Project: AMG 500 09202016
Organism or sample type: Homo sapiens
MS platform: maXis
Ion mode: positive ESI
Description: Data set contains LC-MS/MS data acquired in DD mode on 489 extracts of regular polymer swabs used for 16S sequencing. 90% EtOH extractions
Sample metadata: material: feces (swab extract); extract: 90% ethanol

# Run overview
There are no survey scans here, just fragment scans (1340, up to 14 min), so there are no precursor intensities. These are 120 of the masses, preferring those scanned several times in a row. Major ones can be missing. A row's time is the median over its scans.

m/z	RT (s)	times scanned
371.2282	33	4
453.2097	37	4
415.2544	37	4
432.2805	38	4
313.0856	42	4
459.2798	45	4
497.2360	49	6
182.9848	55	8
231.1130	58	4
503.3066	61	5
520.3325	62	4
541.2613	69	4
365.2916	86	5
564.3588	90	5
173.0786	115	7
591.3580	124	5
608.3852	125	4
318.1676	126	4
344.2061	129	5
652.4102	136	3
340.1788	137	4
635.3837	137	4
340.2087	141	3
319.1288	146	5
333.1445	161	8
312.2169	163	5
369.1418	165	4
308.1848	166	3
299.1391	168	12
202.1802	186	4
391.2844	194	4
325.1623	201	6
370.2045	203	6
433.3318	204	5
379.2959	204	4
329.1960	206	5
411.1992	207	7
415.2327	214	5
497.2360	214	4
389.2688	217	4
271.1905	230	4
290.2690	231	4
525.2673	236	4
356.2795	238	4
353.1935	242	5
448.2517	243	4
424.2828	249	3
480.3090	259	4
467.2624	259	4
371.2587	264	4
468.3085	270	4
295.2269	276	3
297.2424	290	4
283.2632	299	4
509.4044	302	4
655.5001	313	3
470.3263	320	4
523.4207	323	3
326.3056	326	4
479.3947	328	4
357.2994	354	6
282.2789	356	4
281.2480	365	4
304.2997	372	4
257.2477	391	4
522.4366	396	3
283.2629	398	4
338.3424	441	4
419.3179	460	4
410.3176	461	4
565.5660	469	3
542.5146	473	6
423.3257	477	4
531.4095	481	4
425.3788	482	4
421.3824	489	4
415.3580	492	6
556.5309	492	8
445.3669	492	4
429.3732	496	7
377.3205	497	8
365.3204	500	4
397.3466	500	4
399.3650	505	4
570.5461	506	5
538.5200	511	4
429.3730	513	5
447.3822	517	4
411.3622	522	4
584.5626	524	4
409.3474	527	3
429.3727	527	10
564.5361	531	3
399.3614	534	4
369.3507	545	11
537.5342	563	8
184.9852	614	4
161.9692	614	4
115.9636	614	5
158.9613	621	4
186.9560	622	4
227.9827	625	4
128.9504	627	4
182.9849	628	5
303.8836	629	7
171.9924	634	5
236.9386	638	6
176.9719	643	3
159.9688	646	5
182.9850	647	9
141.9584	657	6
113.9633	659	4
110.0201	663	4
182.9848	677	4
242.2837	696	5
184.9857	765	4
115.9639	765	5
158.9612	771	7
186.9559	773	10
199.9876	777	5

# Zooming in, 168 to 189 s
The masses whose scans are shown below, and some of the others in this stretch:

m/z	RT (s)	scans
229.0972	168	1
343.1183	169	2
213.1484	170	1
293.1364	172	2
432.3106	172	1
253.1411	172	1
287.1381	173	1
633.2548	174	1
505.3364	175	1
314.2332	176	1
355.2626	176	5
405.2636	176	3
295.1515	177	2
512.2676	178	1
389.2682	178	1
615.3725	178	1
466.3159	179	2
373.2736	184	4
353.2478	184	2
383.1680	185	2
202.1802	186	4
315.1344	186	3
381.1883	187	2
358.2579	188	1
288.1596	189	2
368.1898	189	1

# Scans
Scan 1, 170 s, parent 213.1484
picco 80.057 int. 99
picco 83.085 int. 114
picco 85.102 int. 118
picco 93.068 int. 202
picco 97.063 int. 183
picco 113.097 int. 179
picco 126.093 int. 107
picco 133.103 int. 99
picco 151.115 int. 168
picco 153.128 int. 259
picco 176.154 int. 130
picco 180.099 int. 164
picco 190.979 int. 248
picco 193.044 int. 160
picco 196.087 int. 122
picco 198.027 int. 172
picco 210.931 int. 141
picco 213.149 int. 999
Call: The ion is C12H21O3+. This scan alone may not settle the call. Much of the strong signal is not assigned to this ion.

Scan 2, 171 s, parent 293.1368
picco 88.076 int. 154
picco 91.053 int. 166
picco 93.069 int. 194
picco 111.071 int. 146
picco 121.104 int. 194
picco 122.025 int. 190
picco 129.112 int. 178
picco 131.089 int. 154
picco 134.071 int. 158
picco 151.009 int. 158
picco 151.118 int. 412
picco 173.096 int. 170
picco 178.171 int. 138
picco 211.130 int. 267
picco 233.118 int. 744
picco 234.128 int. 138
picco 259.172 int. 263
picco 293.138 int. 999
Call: Fragments with one fitting formula: 134.071 C7H8N3+, 88.076 C4H10NO+.

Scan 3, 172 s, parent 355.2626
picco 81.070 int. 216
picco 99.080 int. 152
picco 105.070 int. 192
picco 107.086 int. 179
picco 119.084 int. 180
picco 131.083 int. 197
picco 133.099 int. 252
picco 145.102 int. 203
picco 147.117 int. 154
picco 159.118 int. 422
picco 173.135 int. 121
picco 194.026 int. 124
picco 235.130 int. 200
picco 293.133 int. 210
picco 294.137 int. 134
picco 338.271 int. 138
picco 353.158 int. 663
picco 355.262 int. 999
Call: Ion formula probably C24H35O2+.

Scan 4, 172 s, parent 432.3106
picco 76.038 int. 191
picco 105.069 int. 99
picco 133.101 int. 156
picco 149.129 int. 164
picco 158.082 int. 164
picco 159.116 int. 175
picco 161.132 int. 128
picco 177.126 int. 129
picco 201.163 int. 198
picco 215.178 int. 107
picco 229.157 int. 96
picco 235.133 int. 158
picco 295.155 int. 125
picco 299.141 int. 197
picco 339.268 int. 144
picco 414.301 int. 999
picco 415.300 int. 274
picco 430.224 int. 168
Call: The ion is C26H42NO4+. Estimated probability 1.00.
Assigned peaks: m/z 105.069 C8H9+; m/z 133.101 C10H13+; m/z 159.116 C12H15+; m/z 161.132 C12H17+; m/z 201.163 C15H21+; m/z 215.178 C16H23+; m/z 229.157 C16H21O+; m/z 235.133 C14H19O3+; m/z 339.268 C24H35O+ (C2H7NO3 lost); m/z 414.301 C26H40NO3+ (H2O lost)

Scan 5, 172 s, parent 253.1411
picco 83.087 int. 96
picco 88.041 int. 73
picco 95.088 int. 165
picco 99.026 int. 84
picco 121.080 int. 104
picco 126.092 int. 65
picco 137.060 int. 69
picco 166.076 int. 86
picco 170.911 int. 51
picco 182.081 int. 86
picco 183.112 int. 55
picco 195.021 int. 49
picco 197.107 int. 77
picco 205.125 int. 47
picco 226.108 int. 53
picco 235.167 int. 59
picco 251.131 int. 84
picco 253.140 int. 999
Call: Ion formula probably C12H22NaO4+. This ion alone may not settle the call.

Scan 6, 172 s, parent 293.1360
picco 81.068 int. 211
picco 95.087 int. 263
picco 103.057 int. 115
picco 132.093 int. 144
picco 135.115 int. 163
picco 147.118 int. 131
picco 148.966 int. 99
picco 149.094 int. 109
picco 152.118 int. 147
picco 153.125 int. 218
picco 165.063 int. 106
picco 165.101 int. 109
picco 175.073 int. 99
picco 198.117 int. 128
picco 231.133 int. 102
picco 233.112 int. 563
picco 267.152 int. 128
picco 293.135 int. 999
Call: Ion formula probably C14H22NaO5+. This scan alone may not settle the call.

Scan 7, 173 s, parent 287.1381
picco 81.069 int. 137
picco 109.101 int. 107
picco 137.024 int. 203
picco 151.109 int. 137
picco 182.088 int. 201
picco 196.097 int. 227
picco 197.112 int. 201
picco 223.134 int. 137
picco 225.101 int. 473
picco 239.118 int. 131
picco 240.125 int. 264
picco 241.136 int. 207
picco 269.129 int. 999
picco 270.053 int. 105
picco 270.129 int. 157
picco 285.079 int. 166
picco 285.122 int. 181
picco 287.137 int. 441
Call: Likely formula C16H18N2O3 ([M+H]+, ion C16H19N2O3+). Estimated probability 0.90.
Assigned peaks: m/z 81.069 C6H9+; m/z 109.101 C8H13+; m/z 137.024 C7H5O3+; m/z 196.097 C10H14NO3+ (C6H5N lost); m/z 225.101 C14H13N2O+ (C2H6O2 lost); m/z 239.118 C15H15N2O+ (CH4O2 lost); m/z 240.125 C15H16N2O+•; m/z 269.129 C16H17N2O2+ (H2O lost); m/z 287.137 precursor

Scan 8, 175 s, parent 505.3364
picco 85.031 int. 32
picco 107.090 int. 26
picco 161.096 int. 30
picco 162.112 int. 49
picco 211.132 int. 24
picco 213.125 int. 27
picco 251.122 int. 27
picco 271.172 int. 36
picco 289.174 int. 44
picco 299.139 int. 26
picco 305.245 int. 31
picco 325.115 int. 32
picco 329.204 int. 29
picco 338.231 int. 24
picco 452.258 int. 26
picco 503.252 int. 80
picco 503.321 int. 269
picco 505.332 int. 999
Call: Ion formula probably C24H50NaO9+. This ion alone may not settle the call.

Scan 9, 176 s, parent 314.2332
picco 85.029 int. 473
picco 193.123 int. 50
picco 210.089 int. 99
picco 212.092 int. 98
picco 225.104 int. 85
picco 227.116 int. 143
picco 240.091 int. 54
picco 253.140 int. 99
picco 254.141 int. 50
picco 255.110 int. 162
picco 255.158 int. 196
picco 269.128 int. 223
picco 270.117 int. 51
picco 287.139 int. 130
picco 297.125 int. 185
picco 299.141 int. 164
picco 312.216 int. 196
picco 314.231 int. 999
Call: Level 3: CAR 10:1 | C17H31NO4 | [M+H]+.
Assigned peaks: m/z 85.029 C4H5O2+; m/z 255.158 C14H23O4+ (C3H9N lost); m/z 314.231 precursor

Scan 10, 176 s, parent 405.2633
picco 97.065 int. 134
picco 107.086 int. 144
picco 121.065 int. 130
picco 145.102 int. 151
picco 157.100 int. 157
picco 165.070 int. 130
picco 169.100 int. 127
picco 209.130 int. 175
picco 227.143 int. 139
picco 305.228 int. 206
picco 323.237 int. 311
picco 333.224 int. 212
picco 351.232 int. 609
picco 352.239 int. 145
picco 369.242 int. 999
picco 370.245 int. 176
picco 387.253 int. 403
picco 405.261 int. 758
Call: Likely formula C24H36O5 ([M+H]+, ion C24H37O5+). Estimated probability 0.80. Class: Steroids and steroid derivatives.
Candidates for C24H36O5 [M+H]+, with the chance of each: 12alpha-hydroxy-3,7-diketocholanic acid, CC(CCC(=O)O)C1CCC2C3C(=O)CC4CC(=O)CCC4(C)C3CC(O)C12C, p=15%; 3alpha,12alpha-Dihydroxy-6-oxo-5beta-chol-7-en-24-oic Acid, CC(CCC(=O)O)C1CCC2C3=CC(=O)C4CC(O)CCC4(C)C3CC(O)C21C, p=9%; 6,7-diketolithocholic acid, CC(CCC(=O)O)C1CCC2C3C(=O)C(=O)C4CC(O)CCC4(C)C3CCC12C, p=4%; 3alpha-Hydroxy-1,7-dioxo-5beta-cholan-24-oic Acid, CC(CCC(=O)O)C1CCC2C3C(=O)CC4CC(O)CC(=O)C4(C)C3CCC12C, p=4%; 2beta,3beta-Dihydroxy-6-oxo-5alpha-chol-7-en-24-oic acid, CC(CCC(=O)O)C1CCC2C3=CC(=O)C4CC(O)C(O)CC4(C)C3CCC21C, p=3%; not listed, p=65%
Assigned peaks: m/z 97.065 C6H9O+; m/z 107.086 C8H11+; m/z 121.065 C8H9O+; m/z 165.070 C13H9+; m/z 227.143 C16H19O+; m/z 323.237 C23H31O+; m/z 351.232 C24H31O2+ (3 H2O lost); m/z 352.239 C24H32O2+•; m/z 369.242 C24H33O3+ (2 H2O lost); m/z 387.253 C24H35O4+ (H2O lost); m/z 405.261 precursor

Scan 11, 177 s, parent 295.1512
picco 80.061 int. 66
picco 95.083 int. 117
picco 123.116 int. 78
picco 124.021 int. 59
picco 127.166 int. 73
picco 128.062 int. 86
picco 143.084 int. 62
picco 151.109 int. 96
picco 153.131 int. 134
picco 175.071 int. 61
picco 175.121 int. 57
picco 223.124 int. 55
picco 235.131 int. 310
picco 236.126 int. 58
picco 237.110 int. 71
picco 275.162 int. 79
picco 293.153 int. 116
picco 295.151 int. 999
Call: Ion formula probably C14H24NaO5+.

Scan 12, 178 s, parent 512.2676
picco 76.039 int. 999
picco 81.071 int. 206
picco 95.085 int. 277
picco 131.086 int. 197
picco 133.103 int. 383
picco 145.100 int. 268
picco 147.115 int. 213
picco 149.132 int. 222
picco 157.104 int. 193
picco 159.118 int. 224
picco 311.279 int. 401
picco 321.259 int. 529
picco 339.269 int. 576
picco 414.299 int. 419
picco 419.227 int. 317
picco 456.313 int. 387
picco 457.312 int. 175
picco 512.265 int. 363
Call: Ion formula probably C26H42NO7S+. Estimated probability 0.72.
Candidates, with the chance of each: CC(CCC(=O)NCC(=O)O)C1CCC2C3CC=C4CC(OS(=O)(=O)O)CCC4(C)C3CCC12C as [M+H]+, p=26%; CC(CCC(=O)NCC(=O)O)C1CCC2C3C(O)CC4CC(OS(=O)(=O)O)CCC4(C)C3CCC12C as [M+H-H2O]+, p=5%; not listed, p=69%
Assigned peaks: m/z 76.039 C2H6NO2+; m/z 95.085 C7H11+; m/z 131.086 C10H11+; m/z 145.100 C11H13+; m/z 149.132 C11H17+; m/z 157.104 C9H17S+; m/z 321.259 C21H37S+; m/z 414.299 C26H40NO3+ (H2O4S lost); m/z 419.227 C23H33NO6+•; m/z 512.265 precursor

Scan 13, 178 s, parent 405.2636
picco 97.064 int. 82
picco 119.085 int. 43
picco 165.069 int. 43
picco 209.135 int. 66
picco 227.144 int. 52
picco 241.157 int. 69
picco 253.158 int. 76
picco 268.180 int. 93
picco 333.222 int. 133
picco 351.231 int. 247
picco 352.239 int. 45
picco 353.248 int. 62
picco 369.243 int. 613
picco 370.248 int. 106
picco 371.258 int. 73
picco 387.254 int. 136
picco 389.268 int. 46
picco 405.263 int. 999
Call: Likely formula C24H36O5 ([M+H]+, ion C24H37O5+). Estimated probability 0.90. Class: Steroids and steroid derivatives.
Candidates for C24H36O5 [M+H]+, with the chance of each: 7alpha,12alpha-dihydroxy-3-oxochol-4-en-24-oate, CC(CCC(=O)O)C1CCC2C3C(O)CC4=CC(=O)CCC4(C)C3CC(O)C12C, p=36%; CC(CCC(=O)O)C1CCC2C3C(O)CC4=CC(=O)CCC4(C)C3(O)CCC12C, p=14%; 3alpha,12alpha-Dihydroxy-6-oxo-5beta-chol-7-en-24-oic Acid, CC(CCC(=O)O)C1CCC2C3=CC(=O)C4CC(O)CCC4(C)C3CC(O)C21C, p=11%; not listed, p=39%
Assigned peaks: m/z 97.064 C6H9O+; m/z 119.085 C9H11+; m/z 165.069 C13H9+; m/z 241.157 C17H21O+; m/z 333.222 C24H29O+; m/z 351.231 C24H31O2+ (3 H2O lost); m/z 369.243 C24H33O3+ (2 H2O lost); m/z 387.254 C24H35O4+ (H2O lost); m/z 405.263 precursor

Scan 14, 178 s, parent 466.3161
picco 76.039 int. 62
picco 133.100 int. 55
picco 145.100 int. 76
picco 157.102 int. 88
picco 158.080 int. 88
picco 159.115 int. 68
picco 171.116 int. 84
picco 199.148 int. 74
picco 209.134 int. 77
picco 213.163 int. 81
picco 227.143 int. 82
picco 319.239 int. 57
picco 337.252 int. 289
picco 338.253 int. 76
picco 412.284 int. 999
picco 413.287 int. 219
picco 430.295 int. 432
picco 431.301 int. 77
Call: glycocholic acid, C26H43NO6, [M+H]+, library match (level 2). SMILES CC(CCC(O)=NCC(=O)O)C1CCC2C3C(O)CC4CC(O)CCC4(C)C3CC(O)C12C. (Lipids and lipid-like molecules > Steroids and steroid derivatives).
Assigned peaks: m/z 76.039 C2H6NO2+; m/z 133.100 C10H13+; m/z 145.100 C11H13+; m/z 158.080 C7H12NO3+ (piece *C(C)CCC(O)=NCC(=O)O); m/z 171.116 C13H15+; m/z 199.148 C15H19+; m/z 213.163 C16H21+; m/z 227.143 C16H19O+; m/z 337.252 C24H33O+; m/z 412.284 C26H38NO3+ (3 H2O lost); m/z 430.295 C26H40NO4+ (2 H2O lost)

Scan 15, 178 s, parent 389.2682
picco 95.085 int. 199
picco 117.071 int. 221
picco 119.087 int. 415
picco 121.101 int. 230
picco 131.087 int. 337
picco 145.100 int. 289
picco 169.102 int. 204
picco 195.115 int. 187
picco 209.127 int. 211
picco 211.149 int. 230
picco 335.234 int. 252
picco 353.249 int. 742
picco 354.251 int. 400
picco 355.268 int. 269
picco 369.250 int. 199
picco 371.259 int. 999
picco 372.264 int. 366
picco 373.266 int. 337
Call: Mass differences fit H2O to 371.259. Fragments with one fitting formula: 169.102 C13H13+, 145.100 C11H13+, 121.101 C9H13+, 95.085 C7H11+.

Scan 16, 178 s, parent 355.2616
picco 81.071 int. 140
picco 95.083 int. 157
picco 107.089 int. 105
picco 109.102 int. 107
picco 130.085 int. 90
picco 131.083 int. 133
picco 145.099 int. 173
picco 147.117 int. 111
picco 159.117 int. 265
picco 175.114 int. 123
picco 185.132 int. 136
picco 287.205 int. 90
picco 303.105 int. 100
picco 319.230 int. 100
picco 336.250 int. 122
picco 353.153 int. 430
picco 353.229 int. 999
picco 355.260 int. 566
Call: Ion formula probably C24H35O2+. This scan alone may not settle the call. Much of the strong signal is not assigned to this ion.

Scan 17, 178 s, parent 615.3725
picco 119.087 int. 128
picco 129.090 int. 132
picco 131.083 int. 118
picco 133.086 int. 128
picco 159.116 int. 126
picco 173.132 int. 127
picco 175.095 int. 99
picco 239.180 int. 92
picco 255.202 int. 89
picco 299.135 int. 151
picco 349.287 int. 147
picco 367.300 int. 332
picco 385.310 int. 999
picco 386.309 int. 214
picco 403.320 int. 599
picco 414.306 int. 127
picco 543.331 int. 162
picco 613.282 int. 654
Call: The ion is C32H55O11+. Estimated probability 0.94. Class: Steroids and steroid derivatives.
Assigned peaks: m/z 129.090 C7H13O2+; m/z 133.086 C6H13O3+; m/z 159.116 C12H15+; m/z 173.132 C13H17+; m/z 239.180 C18H23+; m/z 385.310 C26H41O2+; m/z 403.320 C26H43O3+; m/z 543.331 C32H47O7+

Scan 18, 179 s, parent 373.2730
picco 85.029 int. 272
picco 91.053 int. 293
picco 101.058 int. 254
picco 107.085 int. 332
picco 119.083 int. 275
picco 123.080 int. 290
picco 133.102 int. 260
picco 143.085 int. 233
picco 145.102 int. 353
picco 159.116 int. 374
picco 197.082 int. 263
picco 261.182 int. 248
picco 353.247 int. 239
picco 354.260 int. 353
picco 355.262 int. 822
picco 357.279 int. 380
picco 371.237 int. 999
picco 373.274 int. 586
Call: The ion is C24H37O3+.

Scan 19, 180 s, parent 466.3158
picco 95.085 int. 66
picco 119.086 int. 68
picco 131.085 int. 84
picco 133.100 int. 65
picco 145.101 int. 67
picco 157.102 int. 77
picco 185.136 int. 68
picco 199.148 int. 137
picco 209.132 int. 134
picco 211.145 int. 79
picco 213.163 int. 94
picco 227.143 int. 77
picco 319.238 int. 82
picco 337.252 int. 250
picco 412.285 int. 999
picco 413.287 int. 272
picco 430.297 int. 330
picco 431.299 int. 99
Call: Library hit: glycocholic acid; C26H43NO6; [M+H]+; CC12C(O)CC3C(C(O)CC4CC(O)CCC43C)C1CCC2C(C)CCC(O)=NCC(=O)O. (Lipids and lipid-like molecules > Steroids and steroid derivatives).
Assigned peaks: m/z 95.085 C7H11+; m/z 119.086 C9H11+; m/z 131.085 C10H11+; m/z 133.100 C10H13+; m/z 145.101 C11H13+; m/z 199.148 C15H19+; m/z 209.132 C16H17+; m/z 213.163 C16H21+; m/z 227.143 C16H19O+; m/z 337.252 C24H33O+; m/z 412.285 C26H38NO3+ (3 H2O lost)

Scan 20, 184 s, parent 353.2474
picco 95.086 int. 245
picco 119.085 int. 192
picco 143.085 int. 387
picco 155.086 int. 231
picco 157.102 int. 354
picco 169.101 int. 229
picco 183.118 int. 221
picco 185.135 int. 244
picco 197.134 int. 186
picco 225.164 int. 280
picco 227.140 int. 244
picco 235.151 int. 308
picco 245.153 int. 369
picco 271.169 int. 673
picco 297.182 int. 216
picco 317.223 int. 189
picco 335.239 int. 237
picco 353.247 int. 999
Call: The ion is C24H33O2+. May be an in-source fragment.

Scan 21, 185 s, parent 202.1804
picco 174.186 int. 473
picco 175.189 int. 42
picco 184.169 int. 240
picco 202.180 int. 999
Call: The ion is C11H24NO2+. This scan alone may not settle the call.

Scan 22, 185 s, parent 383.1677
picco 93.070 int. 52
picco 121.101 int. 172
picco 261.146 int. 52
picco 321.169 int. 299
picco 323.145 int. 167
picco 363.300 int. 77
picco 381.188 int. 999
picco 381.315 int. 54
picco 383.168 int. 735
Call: The ion is C17H28NaO8+. This scan alone may not settle the call.

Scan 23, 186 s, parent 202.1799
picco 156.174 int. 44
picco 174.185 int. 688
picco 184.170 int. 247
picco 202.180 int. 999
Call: Likely formula C11H23NO2 ([M+H]+, ion C11H24NO2+). Estimated probability 0.96.
Candidates for C11H23NO2 [M+H]+, with the chance of each: CCCCCCCCN(C=O)CCO (in silico), p=18%; not listed, p=82%
Assigned peaks: m/z 156.174 C10H22N+ (CH2O2 lost); m/z 174.185 C10H24NO+ (CO lost); m/z 184.170 C11H22NO+ (H2O lost); m/z 202.180 precursor

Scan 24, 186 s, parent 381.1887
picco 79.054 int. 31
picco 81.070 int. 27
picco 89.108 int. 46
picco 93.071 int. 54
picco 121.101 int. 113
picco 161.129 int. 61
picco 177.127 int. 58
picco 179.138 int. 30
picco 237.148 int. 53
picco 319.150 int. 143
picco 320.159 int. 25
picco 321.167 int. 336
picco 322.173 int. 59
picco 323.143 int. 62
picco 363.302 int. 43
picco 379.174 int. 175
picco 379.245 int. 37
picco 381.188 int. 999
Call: Likely formula C18H30O7 ([M+Na]+, ion C18H30NaO7+). Estimated probability 0.95.
Candidates for C18H30O7 [M+Na]+, with the chance of each: 2-[6-(2,4-diacetyloxybutyl)-3-methyloxan-2-yl]ethyl acetate, CC(=O)OCCC(CC1CCC(C)C(CCOC(C)=O)O1)OC(C)=O, p=15%; not listed, p=85%
Assigned peaks: m/z 79.054 C6H7+; m/z 81.070 C6H9+; m/z 93.071 C7H9+; m/z 121.101 C9H13+; m/z 177.127 C12H17O+; m/z 237.148 C14H21O3+; m/z 319.150 C16H24NaO5+ (C2H6O2 lost); m/z 321.167 C16H26NaO5+ (C2H4O2 lost); m/z 381.188 precursor

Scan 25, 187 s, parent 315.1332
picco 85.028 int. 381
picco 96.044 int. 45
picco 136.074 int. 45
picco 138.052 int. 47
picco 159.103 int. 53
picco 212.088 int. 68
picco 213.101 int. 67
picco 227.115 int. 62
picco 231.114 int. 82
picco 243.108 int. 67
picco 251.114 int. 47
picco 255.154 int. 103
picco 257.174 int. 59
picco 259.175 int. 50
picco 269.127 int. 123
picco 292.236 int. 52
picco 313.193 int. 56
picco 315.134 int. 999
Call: Likely formula C17H18N2O4 ([M+H]+, ion C17H19N2O4+).

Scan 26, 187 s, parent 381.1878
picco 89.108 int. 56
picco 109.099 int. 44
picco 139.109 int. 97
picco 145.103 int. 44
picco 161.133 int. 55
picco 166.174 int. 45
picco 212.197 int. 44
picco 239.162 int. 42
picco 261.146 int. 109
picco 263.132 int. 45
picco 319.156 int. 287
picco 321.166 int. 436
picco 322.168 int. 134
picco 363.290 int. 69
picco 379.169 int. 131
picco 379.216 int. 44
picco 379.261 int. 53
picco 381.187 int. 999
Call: Ion formula probably C18H30NaO7+.

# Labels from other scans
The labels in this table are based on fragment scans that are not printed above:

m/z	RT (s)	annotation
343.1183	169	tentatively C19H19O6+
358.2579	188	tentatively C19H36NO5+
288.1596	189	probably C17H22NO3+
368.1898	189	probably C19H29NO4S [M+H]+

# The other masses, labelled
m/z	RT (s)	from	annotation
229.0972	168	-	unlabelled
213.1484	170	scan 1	probably C12H21O3+ (the spectrum may be mixed)
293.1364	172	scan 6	tentatively C14H22NaO5+
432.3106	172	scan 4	C26H42NO4+
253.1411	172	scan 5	tentatively C12H22NaO4+
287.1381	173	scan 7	probably C16H18N2O3 [M+H]+
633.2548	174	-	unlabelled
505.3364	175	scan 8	tentatively C24H50NaO9+
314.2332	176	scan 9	CAR 10:1, C17H31NO4 [M+H]+
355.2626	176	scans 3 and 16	tentatively C24H35O2+
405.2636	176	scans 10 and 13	probably C24H36O5 [M+H]+
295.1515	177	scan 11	tentatively C14H24NaO5+
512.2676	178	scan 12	tentatively C26H42NO7S+
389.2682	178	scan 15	unlabelled
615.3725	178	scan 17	C32H55O11+
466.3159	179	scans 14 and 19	putatively glycocholic acid, C26H43NO6 [M+H]+
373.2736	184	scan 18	probably C24H37O3+
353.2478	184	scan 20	probably C24H33O2+
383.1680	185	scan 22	probably C17H28NaO8+
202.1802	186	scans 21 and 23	probably C11H23NO2 [M+H]+
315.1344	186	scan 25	probably C17H18N2O4 [M+H]+
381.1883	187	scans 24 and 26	probably C18H30O7 [M+Na]+